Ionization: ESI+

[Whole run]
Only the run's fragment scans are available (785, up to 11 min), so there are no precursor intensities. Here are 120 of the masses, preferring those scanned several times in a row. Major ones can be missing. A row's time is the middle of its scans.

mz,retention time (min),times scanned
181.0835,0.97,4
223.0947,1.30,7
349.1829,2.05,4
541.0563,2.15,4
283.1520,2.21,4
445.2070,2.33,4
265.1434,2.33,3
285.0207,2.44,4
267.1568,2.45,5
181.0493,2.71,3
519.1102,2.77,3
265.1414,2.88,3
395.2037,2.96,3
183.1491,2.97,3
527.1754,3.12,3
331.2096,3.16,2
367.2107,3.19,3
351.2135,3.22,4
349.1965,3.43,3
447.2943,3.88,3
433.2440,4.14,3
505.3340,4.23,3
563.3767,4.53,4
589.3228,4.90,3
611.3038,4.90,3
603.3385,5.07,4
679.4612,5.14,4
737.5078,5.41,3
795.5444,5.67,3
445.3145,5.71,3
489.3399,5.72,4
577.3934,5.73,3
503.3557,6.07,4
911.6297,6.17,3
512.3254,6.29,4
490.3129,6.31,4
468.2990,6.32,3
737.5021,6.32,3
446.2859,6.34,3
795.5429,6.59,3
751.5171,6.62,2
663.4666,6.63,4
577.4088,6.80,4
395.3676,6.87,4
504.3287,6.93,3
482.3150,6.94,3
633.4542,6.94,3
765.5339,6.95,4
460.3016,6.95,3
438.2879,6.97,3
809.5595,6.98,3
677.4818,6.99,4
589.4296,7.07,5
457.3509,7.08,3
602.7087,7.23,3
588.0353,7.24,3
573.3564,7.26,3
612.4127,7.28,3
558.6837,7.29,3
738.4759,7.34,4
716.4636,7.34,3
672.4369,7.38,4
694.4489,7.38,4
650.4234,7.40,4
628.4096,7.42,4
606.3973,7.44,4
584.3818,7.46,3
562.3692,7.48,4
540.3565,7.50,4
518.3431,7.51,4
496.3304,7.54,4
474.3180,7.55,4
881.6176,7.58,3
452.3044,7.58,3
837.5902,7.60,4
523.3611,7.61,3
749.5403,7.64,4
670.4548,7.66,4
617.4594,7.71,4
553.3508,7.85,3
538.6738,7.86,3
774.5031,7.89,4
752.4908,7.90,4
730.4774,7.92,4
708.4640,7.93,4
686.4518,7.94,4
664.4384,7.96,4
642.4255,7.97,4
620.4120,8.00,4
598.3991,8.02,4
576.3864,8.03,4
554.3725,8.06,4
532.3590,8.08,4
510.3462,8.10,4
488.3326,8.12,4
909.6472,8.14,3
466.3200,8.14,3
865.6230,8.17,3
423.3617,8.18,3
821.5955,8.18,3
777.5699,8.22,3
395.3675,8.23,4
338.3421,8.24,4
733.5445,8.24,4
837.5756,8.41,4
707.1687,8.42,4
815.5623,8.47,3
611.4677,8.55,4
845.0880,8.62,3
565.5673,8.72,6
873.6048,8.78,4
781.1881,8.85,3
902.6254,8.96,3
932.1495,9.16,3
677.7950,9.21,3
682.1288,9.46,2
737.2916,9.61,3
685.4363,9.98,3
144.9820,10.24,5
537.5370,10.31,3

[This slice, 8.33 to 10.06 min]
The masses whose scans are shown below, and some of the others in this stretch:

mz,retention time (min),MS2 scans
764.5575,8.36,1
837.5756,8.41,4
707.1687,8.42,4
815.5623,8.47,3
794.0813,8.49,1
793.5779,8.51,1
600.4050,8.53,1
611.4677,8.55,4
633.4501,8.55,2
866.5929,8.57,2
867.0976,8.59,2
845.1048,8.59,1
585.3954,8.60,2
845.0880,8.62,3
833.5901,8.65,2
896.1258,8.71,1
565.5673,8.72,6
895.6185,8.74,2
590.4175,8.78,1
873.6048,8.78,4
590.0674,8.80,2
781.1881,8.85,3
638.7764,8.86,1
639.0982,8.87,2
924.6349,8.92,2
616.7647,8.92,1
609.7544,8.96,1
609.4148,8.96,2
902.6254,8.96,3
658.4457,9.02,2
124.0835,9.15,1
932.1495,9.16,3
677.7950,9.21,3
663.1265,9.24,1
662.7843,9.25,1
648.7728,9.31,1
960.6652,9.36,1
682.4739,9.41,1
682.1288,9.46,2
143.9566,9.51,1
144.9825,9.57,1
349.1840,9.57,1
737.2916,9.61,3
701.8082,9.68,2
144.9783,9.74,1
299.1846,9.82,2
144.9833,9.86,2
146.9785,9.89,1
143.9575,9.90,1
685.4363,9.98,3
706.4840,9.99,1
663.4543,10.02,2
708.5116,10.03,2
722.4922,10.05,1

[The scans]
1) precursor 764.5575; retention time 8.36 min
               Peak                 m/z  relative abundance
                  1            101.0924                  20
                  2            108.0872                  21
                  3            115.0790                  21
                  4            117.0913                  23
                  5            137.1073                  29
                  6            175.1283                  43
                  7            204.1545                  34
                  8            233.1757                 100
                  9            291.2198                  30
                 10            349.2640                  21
Tentative composition C44H79NO7P+. This scan alone may not settle the call.

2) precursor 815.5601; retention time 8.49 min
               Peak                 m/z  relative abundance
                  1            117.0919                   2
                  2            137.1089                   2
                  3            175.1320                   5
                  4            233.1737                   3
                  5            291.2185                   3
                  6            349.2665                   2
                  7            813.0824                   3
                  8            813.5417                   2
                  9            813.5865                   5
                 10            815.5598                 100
Tentative composition C42H82NNaO10P+. The selected precursor is its M+1 isotope peak.

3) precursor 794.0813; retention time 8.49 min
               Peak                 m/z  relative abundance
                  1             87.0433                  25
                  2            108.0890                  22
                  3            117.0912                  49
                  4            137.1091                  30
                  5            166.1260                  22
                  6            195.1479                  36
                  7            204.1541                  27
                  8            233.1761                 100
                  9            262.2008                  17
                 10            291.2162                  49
Fragments with one fitting formula: 117.0912 C6H13O2+, 87.0433 C4H7O2+. Formula: undetermined. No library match.

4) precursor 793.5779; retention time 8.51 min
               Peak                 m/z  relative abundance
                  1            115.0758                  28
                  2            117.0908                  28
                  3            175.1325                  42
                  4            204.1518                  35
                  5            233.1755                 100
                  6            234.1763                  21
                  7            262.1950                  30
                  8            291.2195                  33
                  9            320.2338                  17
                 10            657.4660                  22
Fragments with one fitting formula: 117.0908 C6H13O2+, 115.0758 C6H11O2+. Formula: undetermined. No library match.

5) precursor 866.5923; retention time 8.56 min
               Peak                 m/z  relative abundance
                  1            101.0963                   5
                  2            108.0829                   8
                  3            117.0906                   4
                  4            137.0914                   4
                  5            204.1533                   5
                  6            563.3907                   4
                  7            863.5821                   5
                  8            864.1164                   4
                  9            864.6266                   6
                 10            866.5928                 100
Tentative composition C48H85NO10P+. This scan alone may not settle the call.

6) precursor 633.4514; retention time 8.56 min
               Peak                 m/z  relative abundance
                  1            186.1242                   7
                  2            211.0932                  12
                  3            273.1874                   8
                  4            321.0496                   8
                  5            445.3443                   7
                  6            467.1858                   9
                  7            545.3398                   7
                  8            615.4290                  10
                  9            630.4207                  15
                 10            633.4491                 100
Tentative composition C39H62NaO5+. Another ion of the same compound would help confirm this.

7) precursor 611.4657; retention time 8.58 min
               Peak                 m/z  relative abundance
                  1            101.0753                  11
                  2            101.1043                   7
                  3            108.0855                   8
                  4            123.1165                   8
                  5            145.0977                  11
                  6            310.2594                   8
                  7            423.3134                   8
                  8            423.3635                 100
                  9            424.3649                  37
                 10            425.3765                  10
Tentative composition C39H63O5+. This scan alone may not settle the call.

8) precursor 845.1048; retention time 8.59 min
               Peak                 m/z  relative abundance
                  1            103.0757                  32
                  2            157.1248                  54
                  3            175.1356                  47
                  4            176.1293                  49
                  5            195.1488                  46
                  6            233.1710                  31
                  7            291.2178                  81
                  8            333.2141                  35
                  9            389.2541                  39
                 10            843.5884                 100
Fragments with one fitting formula: 103.0757 C5H11O2+. Formula: undetermined. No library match.

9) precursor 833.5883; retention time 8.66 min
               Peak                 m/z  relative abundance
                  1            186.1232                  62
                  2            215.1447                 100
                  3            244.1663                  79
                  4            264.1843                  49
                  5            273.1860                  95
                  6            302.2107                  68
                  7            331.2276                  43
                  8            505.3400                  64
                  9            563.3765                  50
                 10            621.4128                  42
Formula: undetermined. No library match.

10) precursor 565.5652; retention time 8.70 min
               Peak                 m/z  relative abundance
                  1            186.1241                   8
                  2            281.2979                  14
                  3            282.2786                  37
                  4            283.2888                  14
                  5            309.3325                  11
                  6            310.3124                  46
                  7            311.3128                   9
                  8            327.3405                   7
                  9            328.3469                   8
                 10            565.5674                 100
Composition C36H73N2O2+; not identified further. This scan alone may not settle the call.

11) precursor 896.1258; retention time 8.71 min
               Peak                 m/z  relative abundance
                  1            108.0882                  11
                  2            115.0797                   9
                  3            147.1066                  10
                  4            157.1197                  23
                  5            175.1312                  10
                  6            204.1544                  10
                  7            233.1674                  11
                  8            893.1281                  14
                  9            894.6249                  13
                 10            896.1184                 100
Formula: undetermined. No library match.

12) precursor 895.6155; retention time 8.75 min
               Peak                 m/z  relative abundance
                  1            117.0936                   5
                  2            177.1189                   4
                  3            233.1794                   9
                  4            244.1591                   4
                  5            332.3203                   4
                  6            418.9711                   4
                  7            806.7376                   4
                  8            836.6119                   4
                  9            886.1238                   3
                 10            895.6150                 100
Formula: undetermined. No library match.

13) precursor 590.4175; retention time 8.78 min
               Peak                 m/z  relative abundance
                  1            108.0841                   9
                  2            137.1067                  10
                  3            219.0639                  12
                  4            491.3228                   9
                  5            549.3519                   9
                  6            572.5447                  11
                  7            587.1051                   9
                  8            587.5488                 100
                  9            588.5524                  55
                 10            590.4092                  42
Fragments with one fitting formula: 137.1067 C8H13N2+. Formula: undetermined. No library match.

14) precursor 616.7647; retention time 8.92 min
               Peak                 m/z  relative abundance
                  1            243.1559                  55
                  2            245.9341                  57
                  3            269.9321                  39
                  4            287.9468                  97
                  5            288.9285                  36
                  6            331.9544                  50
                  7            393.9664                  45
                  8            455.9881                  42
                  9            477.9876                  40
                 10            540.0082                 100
Reads as inorganic or metal-containing ion. (p = 0.65)

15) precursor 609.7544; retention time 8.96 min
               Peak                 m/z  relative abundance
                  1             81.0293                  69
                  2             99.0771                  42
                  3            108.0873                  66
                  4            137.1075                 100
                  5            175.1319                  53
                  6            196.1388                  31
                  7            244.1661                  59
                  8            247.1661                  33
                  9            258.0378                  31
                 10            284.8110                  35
Fragments with one fitting formula: 137.1075 C8H13N2+. Formula: undetermined. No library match.

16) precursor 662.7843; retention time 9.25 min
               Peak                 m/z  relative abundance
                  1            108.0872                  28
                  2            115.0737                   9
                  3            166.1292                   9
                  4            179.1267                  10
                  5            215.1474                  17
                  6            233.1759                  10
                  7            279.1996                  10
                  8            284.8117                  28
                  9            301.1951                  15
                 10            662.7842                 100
Formula: undetermined. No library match.

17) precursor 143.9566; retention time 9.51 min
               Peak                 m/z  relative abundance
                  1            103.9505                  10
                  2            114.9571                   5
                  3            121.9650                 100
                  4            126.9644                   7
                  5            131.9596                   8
Reads as inorganic or metal-containing ion. This scan alone may not settle the call. (p = 0.73)

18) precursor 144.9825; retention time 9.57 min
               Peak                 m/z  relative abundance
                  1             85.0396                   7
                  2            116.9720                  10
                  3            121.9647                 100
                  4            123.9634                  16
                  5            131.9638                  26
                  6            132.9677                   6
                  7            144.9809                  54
Reads as inorganic or metal-containing ion. (p = 0.80)

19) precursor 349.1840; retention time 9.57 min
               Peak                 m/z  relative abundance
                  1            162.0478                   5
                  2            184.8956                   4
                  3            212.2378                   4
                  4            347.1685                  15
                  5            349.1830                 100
Tentative composition C15H26N4NaO4+.

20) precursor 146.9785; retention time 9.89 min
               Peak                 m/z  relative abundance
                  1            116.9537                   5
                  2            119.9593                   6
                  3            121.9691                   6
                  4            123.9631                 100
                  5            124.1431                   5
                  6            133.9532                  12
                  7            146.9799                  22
Reads as inorganic or metal-containing ion. (p = 0.80)

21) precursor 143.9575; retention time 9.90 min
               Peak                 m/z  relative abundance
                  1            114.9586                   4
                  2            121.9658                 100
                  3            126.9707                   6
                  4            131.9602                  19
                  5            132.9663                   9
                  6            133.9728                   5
Reads as inorganic or metal-containing ion. This scan alone may not settle the call. (p = 0.51)

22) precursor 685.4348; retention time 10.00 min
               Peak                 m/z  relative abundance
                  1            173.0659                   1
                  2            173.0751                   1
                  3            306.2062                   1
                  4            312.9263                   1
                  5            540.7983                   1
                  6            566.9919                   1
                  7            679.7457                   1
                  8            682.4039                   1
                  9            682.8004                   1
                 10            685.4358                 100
Composition C42H63NaO4P+; not identified further. Another ion of the same compound would help confirm this.

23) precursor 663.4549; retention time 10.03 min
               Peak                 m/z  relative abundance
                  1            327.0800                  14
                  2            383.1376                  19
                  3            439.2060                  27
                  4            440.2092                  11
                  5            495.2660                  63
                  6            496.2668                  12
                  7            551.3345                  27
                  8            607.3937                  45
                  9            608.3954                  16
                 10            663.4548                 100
Neutral formula C42H63O4P ([M+H]+); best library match Tris(2,4-di-tert-butylphenyl)phosphate, SMILES CC(C)(C)c1ccc(OP(=O)(Oc2ccc(C(C)(C)C)cc2C(C)(C)C)Oc2ccc(C(C)(C)C)cc2C(C)(C)C)c(C(C)(C)C)c1. Class: Organic phosphoric acids and derivatives.
Fragment ions: 663.4548 precursor; 495.2660 C30H40O4P+

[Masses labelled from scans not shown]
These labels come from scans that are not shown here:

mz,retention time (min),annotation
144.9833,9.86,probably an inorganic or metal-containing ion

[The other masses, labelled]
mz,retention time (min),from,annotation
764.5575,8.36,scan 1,tentatively C44H79NO7P+
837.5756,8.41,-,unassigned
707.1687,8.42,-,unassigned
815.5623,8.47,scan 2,perhaps an isotope peak of C42H82NNaO10P+
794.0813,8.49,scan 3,unassigned
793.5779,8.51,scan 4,unassigned
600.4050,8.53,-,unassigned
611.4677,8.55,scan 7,tentatively C39H63O5+
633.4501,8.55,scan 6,tentatively C39H62NaO5+
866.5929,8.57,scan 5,tentatively C48H85NO10P+
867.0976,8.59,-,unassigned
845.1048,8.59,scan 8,unassigned
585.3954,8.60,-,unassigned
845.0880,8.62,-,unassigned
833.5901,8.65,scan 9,unassigned
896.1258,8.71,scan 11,unassigned
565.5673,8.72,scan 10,probably C36H73N2O2+
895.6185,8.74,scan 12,unassigned
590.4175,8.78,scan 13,unassigned
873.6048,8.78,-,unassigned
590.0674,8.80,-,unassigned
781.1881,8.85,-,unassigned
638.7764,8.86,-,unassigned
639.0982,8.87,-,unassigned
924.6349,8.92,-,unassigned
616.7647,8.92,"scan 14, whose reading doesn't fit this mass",unassigned
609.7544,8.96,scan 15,unassigned
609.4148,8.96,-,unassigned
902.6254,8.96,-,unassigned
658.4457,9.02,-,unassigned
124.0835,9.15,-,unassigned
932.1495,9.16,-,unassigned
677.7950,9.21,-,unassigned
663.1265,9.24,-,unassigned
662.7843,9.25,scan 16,unassigned
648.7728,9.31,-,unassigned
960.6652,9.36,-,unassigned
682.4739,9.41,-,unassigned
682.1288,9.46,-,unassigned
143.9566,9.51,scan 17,probably an inorganic or metal-containing ion
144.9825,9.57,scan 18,probably an inorganic or metal-containing ion
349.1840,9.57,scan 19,tentatively C15H26N4NaO4+
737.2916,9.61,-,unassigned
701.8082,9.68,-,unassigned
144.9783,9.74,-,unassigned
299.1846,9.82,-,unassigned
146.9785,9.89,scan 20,probably an inorganic or metal-containing ion
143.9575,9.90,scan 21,probably an inorganic or metal-containing ion
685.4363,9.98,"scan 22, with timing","probably [M+Na]+ of the molecule that gives 663.4543 (putatively Tris(2,4-di-tert-butylphenyl)phosphate), usually a lab contaminant"
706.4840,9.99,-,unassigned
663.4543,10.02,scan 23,"putatively Tris(2,4-di-tert-butylphenyl)phosphate, C42H63O4P [M+H]+, usually a lab contaminant"
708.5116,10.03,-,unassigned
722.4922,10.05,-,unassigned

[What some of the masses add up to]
- At 10.02 min, 2 masses probably come from one molecule, putatively Tris(2,4-di-tert-butylphenyl)phosphate (C42H63O4P), usually a lab contaminant: 663.4543 [M+H]+ and 685.4363 [M+Na]+.